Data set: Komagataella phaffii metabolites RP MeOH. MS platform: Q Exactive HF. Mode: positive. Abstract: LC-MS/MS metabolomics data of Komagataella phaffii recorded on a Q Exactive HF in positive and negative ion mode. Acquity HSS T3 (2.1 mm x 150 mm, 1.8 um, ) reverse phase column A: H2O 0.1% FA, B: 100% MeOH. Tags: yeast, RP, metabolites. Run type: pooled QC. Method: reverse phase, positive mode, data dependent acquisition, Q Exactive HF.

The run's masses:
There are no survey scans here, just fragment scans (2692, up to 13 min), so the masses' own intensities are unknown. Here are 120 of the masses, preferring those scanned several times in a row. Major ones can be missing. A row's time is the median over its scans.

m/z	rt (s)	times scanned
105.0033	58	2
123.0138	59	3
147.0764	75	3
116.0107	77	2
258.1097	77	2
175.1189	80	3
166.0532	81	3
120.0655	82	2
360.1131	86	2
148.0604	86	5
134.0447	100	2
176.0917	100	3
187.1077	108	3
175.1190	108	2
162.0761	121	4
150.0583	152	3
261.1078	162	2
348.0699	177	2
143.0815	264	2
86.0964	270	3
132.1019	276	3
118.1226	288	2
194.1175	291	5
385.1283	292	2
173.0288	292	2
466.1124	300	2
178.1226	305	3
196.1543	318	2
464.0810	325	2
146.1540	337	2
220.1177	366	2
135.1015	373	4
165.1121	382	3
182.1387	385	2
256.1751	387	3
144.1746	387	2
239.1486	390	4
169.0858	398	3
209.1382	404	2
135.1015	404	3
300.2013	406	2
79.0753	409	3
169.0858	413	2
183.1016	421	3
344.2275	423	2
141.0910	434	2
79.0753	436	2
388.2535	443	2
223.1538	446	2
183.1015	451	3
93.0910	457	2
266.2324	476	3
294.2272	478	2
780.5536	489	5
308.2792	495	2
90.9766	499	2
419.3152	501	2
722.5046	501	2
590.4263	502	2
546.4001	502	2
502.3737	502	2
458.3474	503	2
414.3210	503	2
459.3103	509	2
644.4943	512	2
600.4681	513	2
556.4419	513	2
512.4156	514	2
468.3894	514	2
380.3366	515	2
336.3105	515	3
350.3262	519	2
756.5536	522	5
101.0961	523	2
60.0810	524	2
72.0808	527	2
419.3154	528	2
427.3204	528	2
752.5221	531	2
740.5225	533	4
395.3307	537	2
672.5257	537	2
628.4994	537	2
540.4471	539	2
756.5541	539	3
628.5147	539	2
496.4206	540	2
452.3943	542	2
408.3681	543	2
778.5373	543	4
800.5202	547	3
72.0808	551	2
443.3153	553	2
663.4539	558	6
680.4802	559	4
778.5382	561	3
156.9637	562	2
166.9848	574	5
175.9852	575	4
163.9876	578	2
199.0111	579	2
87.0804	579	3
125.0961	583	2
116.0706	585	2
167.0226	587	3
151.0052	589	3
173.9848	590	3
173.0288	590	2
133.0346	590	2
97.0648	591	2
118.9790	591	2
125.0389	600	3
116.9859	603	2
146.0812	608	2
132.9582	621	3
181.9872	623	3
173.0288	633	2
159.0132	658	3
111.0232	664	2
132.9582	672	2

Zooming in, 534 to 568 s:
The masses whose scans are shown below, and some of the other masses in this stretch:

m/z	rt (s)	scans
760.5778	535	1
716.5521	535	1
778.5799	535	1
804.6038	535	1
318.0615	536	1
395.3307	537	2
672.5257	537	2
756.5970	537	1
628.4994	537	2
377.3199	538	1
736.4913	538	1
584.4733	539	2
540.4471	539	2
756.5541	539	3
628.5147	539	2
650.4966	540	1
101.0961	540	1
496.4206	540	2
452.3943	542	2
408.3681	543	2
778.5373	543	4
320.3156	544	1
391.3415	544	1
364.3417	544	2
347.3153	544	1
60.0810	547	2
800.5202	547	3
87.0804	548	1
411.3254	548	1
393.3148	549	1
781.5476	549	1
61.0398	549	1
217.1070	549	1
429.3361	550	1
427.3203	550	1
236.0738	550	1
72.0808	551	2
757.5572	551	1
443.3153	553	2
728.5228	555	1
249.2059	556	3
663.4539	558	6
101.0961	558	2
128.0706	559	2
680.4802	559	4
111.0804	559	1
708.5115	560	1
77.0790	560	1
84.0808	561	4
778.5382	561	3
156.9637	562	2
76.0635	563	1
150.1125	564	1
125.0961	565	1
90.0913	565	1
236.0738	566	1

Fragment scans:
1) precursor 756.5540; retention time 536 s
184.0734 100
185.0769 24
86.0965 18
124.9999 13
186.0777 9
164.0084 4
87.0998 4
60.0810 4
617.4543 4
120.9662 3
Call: Level 3: PC 34:3 | C42H78NO8P | [M+H]+. Only the total of carbons and double bonds is known.

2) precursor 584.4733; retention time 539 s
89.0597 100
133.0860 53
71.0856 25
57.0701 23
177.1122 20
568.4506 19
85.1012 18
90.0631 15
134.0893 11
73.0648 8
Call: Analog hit: Polidocanol | CCCCCCCCCCCCOCCOCCOCCOCCOCCOCCOCCOCCOCCO | [M+NH4]+ | delta -15.9949 | -O. Likely C30H62O9, observed as [M+NH4]+. Treat the relationship as a lead only.

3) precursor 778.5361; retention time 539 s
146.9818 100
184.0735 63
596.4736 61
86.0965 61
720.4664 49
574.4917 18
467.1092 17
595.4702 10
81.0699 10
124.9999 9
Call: Elutes with scan 1, and together they fit one molecule, C42H78NO8P, as [M+H]+ there and [M+Na]+ here. [M+Na]+ of PC 34:3, C42H78NO8P. This ion alone may not settle the call. (p = 0.92)

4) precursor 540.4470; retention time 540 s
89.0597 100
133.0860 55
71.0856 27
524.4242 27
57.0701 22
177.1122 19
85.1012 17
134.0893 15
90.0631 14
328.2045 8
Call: [M+NH4]+ of C28H58O8; a weak lead is CCCCCCCCCCCCCCOCCOCCOCCOCCOCCOCCOCCO or something close to it. (p = 0.51)

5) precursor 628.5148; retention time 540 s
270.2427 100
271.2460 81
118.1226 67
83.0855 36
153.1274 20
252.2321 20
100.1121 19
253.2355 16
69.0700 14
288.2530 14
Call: Likely formula C36H69NO7 ([M+H]+, ion C36H70NO7+). (p = 0.94).
Possible structures for C36H69NO7 [M+H]+ (probability): CCCCCCCC(O)CC(=O)OC(CCCCCCC)CC(=O)OC(CCCCCCC)CC(=O)NC(CO)CC(C)C (in silico), p=16%; not listed, p=84%

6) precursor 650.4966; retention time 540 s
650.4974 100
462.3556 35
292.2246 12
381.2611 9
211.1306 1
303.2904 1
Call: Appears at about the same time as scan 5, and together they fit one molecule, C36H69NO7, as [M+H]+ there and [M+Na]+ here. So this ion is probably C36H69NNaO7+.

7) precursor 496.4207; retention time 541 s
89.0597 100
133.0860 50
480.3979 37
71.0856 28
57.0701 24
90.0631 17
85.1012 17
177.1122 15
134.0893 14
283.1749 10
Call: [M+NH4]+ of C26H54O7; a weak lead is 3,6,9,12,15,18-Hexaoxadotriacontan-1-ol, CCCCCCCCCCCCCCOCCOCCOCCOCCOCCOCCO or something close to it. (p = 0.55) Likely class: Organooxygen compounds.

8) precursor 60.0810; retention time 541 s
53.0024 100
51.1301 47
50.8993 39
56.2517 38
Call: Ion formula C3H10N+; adduct and structure open. Possibly formed in the source. Much of the strong signal is not assigned to this ion.

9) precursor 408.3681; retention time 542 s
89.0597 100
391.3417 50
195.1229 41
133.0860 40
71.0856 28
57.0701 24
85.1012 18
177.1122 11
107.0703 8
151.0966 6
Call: Losses from the precursor: NH3 to 391.3417. [M+NH4]+ of C22H46O5; a weak lead is 2-[2-[2-(2-tetradecoxyethoxy)ethoxy]ethoxy]ethanol, CCCCCCCCCCCCCCOCCOCCOCCOCCO or something close to it. (p = 0.69) Likely class: Organooxygen compounds.

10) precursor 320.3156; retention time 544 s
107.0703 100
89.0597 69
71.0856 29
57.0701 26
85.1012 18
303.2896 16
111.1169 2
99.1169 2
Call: Likely formula C18H38O3 ([M+NH4]+, ion C18H42NO3+). (p = 0.94).
Possible structures for C18H38O3 [M+NH4]+ (probability): 2-(2-tetradecoxyethoxy)ethanol, CCCCCCCCCCCCCCOCCOCCO, p=50%; not listed, p=50%

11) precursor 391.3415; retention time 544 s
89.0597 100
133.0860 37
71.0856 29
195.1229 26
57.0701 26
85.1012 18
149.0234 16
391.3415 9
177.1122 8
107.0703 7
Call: Appears at about the same time as scan 9, and together they fit one molecule, C22H46O5, as [M+NH4]+ there and [M+H]+ here. That would make the ion C22H47O5+.

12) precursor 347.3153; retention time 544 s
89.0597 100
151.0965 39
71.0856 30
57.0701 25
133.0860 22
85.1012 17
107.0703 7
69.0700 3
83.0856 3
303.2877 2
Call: Ion formula C20H43O4+; adduct and structure open. (p = 1.00) Likely class: Organooxygen compounds.

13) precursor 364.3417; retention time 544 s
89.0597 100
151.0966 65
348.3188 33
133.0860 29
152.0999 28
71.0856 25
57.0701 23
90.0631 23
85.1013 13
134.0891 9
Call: [M+NH4]+ of C20H42O4; a weak lead is 2-[2-(2-tetradecoxyethoxy)ethoxy]ethanol, CCCCCCCCCCCCCCOCCOCCOCCO or something close to it. (p = 0.61) Likely class: Organooxygen compounds.

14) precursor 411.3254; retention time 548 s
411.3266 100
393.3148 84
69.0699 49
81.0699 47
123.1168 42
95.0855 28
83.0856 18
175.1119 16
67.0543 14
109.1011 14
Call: Ion formula C28H43O2+; adduct and structure open. (p = 1.00)

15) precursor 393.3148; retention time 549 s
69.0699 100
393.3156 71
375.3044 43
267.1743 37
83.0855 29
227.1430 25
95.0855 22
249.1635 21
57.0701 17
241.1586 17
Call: Ion formula C28H41O+; adduct and structure open. (p = 0.96)

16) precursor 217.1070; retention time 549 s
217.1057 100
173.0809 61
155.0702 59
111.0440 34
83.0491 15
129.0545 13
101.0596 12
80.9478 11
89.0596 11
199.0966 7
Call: Ion formula C10H17O5+; adduct and structure open. (p = 0.99)

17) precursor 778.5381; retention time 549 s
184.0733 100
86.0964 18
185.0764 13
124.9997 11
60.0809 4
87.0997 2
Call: This mass peaks at the same time as that of scan 1, and the two masses fit one molecule, C42H78NO8P, as [M+H]+ there and [M+Na]+ here. From this scan alone: phosphatidylcholine; PC 36:6; C44H76NO8P; [M+H]+.

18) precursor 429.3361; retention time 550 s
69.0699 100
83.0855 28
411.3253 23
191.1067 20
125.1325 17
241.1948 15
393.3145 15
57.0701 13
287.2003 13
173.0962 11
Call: [M+H]+ of C28H44O3. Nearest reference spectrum Ergosterol peroxide, CC(C)C(C)C=CC(C)C1CCC2C1(C)CCC1C23C=CC2(CC(O)CCC12C)OO3; the fit is partial, so an isomer is as likely. (Lipids and lipid-like molecules / Steroids and steroid derivatives)

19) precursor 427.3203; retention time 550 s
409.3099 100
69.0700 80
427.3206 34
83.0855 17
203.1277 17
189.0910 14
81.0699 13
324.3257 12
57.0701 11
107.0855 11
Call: Ion formula C28H43O3+; adduct and structure open. (p = 1.00) Likely class: Steroids and steroid derivatives.

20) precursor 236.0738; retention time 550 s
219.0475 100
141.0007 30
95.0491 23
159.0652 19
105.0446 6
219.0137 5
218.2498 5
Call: Ion formula C12H14NO2S+; adduct and structure open. (p = 1.00) Likely class: Benzene and substituted derivatives.

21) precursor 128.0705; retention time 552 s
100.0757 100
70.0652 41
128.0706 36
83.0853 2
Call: Ion formula C6H10NO2+; adduct and structure open. (p = 0.99).
Possible structures for C6H9NO2 [M+H]+ (probability): 5,6,7,7a-tetrahydro-3H-pyrrolo[1,2-c][1,3]oxazol-1-one, O=C1OCN2CCCC12, p=21%; not listed, p=79%

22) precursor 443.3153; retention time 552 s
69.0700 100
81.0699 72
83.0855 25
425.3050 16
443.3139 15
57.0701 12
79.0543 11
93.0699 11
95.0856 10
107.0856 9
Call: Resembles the [M+H]+ spectrum of Ergosterol peroxide (CC(C)C(C)C=CC(C)C1CCC2C1(C)CCC1C23C=CC2(CC(O)CCC12C)OO3, m/z 429.3363); the precursor differs by +O -H2. Formula C28H42O4, [M+H]+. Most simply CH2 oxidized to a carbonyl, position undetermined. The link is tentative.

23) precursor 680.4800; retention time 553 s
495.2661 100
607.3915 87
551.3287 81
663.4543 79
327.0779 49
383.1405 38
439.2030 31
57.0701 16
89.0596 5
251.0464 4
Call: Losses from the precursor: NH3 to 663.4543. [M+NH4]+ of C42H63O4P, probably Tris(2,4-di-tert-butylphenyl)phosphate, CC(C)(C)c1ccc(OP(=O)(Oc2ccc(C(C)(C)C)cc2C(C)(C)C)Oc2ccc(C(C)(C)C)cc2C(C)(C)C)c(C(C)(C)C)c1. (p = 0.83). Likely class: Organic phosphoric acids and derivatives.
Possible structures for C42H63O4P [M+NH4]+ (probability): Tris(2,4-di-tert-butylphenyl)phosphate, CC(C)(C)c1ccc(OP(=O)(Oc2ccc(C(C)(C)C)cc2C(C)(C)C)Oc2ccc(C(C)(C)C)cc2C(C)(C)C)c(C(C)(C)C)c1, p=83%; not listed, p=17%

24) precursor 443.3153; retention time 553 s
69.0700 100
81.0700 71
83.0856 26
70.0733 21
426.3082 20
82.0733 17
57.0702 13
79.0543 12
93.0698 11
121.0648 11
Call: Best ion formula, uncertain: C28H43O4+. (p = 0.53)

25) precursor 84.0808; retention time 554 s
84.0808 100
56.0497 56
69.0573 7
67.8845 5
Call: Likely formula C5H9N ([M+H]+, ion C5H10N+). (p = 0.96).
Possible structures for C5H9N [M+H]+ (probability): Pentanenitrile, CCCCC#N, p=33%; 1-methyl-1-azaspiro[2.2]pentane, CN1CC12CC2, p=8%; N-ethylcyclopropen-1-amine, CCNC1=CC1, p=4%; N-ethylprop-2-yn-1-amine, C#CCNCC, p=4%; not listed, p=51%

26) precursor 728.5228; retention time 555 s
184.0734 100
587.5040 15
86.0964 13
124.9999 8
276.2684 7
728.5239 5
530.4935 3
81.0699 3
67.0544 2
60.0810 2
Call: Ion formula C40H75NO8P+; adduct and structure open. (p = 0.96) Likely class: Glycerophospholipids.

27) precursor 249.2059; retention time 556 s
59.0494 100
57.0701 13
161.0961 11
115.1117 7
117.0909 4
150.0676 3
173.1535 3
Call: Likely formula C13H28O4 ([M+H]+, ion C13H29O4+). (p = 0.98).
Possible structures for C13H28O4 [M+H]+ (probability): Tri(propylene glycol) butyl ether, CCCCOCC(C)OCC(C)OCC(C)O, p=11%; 2-[2-(2-butoxypropoxy)propoxy]propan-1-ol, CCCCOC(C)COC(C)COC(C)CO, p=4%; 3-[3-(3-butoxypropoxy)propoxy]propan-1-ol, CCCCOCCCOCCCOCCCO, p=3%; not listed, p=82%

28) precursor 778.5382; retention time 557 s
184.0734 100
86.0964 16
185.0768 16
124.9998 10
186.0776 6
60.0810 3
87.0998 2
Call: phosphatidylcholine; PC 36:6; C44H76NO8P; [M+H]+. Only the total of carbons and double bonds is known.

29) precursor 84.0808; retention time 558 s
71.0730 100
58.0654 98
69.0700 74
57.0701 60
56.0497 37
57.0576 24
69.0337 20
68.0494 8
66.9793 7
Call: Ion formula C5H10N+; adduct and structure open. (p = 1.00)

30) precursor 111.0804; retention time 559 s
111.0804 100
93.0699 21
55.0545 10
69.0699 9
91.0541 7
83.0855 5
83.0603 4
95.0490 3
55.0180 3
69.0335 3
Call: Ion formula C7H11O+; adduct and structure open. (p = 1.00)

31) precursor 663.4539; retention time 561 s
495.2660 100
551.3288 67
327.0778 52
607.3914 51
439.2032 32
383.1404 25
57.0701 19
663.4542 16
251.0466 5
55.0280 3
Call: Comes out with scan 23, and together they fit one molecule, C42H63O4P, as [M+NH4]+ there and [M+H]+ here. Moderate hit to Tris(2,4-di-tert-butylphenyl)phosphate, CC(C)(C)c1ccc(OP(=O)(Oc2ccc(C(C)(C)C)cc2C(C)(C)C)Oc2ccc(C(C)(C)C)cc2C(C)(C)C)c(C(C)(C)C)c1; C42H63O4P as [M+H]+. The formula is firmer than the structure. Class: Organic acids and derivatives > Organic phosphoric acids and derivatives.

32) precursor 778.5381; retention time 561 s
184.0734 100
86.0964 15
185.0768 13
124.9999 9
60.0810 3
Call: phosphatidylcholine; PC 36:6; C44H76NO8P; [M+H]+.

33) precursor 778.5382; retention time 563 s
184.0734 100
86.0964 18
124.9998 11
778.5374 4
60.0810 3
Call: PC 36:6, C44H76NO8P, [M+H]+; phosphatidylcholine by its class-specific fragments. Sum composition; the individual chains are not resolved.

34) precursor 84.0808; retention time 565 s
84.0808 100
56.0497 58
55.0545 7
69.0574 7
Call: Ion formula C5H10N+; adduct and structure open. (p = 1.00)

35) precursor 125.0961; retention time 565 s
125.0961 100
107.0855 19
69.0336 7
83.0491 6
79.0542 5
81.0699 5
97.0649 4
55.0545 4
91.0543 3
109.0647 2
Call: Ion formula C8H13O+; adduct and structure open. (p = 1.00)

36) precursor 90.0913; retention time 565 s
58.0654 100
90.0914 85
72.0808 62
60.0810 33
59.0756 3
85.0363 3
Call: Likely formula C4H11NO ([M+H]+, ion C4H12NO+). (p = 0.97).
Possible structures for C4H11NO [M+H]+ (probability): Diethylhydroxylamine, CCN(O)CC, p=23%; not listed, p=77%

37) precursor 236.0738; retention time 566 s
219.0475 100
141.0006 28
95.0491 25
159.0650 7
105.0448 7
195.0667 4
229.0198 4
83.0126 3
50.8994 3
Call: Ion formula C12H14NO2S+; adduct and structure open. (p = 1.00) Likely class: Benzene and substituted derivatives.

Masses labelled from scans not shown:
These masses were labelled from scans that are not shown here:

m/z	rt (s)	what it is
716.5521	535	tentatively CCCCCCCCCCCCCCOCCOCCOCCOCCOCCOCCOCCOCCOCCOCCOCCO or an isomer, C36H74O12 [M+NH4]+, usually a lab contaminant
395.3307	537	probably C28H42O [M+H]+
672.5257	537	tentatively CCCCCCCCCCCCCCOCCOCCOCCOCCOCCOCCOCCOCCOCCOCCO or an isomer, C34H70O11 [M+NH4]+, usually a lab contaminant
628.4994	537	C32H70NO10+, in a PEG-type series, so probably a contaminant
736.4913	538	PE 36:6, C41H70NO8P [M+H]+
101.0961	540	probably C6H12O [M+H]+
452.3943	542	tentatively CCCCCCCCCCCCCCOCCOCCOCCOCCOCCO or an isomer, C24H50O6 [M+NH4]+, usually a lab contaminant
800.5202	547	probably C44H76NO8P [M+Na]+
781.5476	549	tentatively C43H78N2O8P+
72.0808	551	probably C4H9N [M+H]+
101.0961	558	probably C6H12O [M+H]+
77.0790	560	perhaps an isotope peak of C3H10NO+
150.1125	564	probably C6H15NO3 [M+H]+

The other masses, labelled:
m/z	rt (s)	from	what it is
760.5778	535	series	likely an ethoxylated polymer, one of a series with steps of C2H4O
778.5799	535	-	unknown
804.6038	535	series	likely an ethoxylated polymer, one of a series with steps of C2H4O
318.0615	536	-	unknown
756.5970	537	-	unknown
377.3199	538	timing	probably [M+H-H2O]+ of the molecule that gives 395.3307 (C28H42O)
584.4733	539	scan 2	probably C30H62O9 [M+NH4]+, in a PEG-type series, so probably a contaminant
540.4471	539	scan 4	tentatively CCCCCCCCCCCCCCOCCOCCOCCOCCOCCOCCOCCO or an isomer, C28H58O8 [M+NH4]+, usually a lab contaminant
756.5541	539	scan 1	PC 34:3, C42H78NO8P [M+H]+
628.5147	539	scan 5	probably C36H69NO7 [M+H]+
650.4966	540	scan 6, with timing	probably [M+Na]+ of the molecule that gives 628.5147 (C36H69NO7)
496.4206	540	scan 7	tentatively 3,6,9,12,15,18-Hexaoxadotriacontan-1-ol or an isomer, C26H54O7 [M+NH4]+, usually a lab contaminant
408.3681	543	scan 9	tentatively 2-[2-[2-(2-tetradecoxyethoxy)ethoxy]ethoxy]ethanol or an isomer, C22H46O5 [M+NH4]+, usually a lab contaminant
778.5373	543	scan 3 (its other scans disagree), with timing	probably [M+Na]+ of the molecule that gives 756.5541 (PC 34:3)
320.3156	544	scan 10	probably C18H38O3 [M+NH4]+, in a PEG-type series, so probably a contaminant
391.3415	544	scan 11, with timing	probably [M+H]+ of the molecule that gives 408.3681 (C22H46O5), usually a lab contaminant
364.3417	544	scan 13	tentatively 2-[2-(2-tetradecoxyethoxy)ethoxy]ethanol or an isomer, C20H42O4 [M+NH4]+, usually a lab contaminant
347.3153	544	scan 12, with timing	probably [M+H]+ of the molecule that gives 364.3417 (tentatively 2-[2-(2-tetradecoxyethoxy)ethoxy]ethanol or an isomer), usually a lab contaminant
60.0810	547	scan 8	probably C3H10N+ (the spectrum may be mixed)
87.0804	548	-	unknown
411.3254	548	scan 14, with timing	probably [M+H-H2O]+ of the molecule that gives 429.3361 (tentatively Ergosterol peroxide or an isomer)
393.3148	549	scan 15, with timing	probably [M+H-2H2O]+ of the molecule that gives 429.3361 (tentatively Ergosterol peroxide or an isomer)
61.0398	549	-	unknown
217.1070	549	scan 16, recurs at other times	C10H17O5+ (perhaps background, or a peak's tail)
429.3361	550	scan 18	tentatively Ergosterol peroxide or an isomer, C28H44O3 [M+H]+
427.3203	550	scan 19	C28H43O3+
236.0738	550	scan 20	C12H14NO2S+
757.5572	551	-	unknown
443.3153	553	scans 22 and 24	probably C28H42O4 [M+H]+
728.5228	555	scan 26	C40H75NO8P+
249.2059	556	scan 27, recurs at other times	probably C13H28O4 [M+H]+ (perhaps background, or a peak's tail)
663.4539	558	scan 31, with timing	probably [M+H]+ of the molecule that gives 680.4802 (likely Tris(2,4-di-tert-butylphenyl)phosphate), usually a lab contaminant
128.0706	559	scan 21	C6H10NO2+
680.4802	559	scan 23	likely Tris(2,4-di-tert-butylphenyl)phosphate, C42H63O4P [M+NH4]+, usually a lab contaminant
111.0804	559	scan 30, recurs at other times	C7H11O+ (perhaps background, or a peak's tail)
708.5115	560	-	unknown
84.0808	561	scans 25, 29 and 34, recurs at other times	probably C5H9N [M+H]+ (perhaps background, or a peak's tail)
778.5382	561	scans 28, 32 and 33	PC 36:6, C44H76NO8P [M+H]+
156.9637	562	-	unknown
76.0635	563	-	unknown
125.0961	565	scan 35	C8H13O+
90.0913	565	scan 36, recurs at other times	probably C4H11NO [M+H]+ (perhaps background, or a peak's tail)
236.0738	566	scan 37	C12H14NO2S+

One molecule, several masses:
- At 537 s, 2 masses probably come from one molecule, C28H42O: 395.3307 [M+H]+ and 377.3199 [M+H-H2O]+.
- At 539 s, 2 masses probably come from one molecule, PC 34:3 (C42H78NO8P): 756.5541 [M+H]+ and 778.5373 [M+Na]+.
- At 539 s, 2 masses probably come from one molecule, C36H69NO7: 628.5147 [M+H]+ and 650.4966 [M+Na]+.
- At 543 s, 2 masses probably come from one molecule, tentatively 2-[2-[2-(2-tetradecoxyethoxy)ethoxy]ethoxy]ethanol or an isomer (C22H46O5), usually a lab contaminant: 408.3681 [M+NH4]+ and 391.3415 [M+H]+.
- At 544 s, 2 masses probably come from one molecule, tentatively 2-[2-(2-tetradecoxyethoxy)ethoxy]ethanol or an isomer (C20H42O4), usually a lab contaminant: 364.3417 [M+NH4]+ and 347.3153 [M+H]+.
- At 550 s, 3 masses probably come from one molecule, tentatively Ergosterol peroxide or an isomer (C28H44O3): 429.3361 [M+H]+, 411.3254 [M+H-H2O]+ and 393.3148 [M+H-2H2O]+.
- At 559 s, 2 masses probably come from one molecule, likely Tris(2,4-di-tert-butylphenyl)phosphate (C42H63O4P), usually a lab contaminant: 680.4802 [M+NH4]+ and 663.4539 [M+H]+.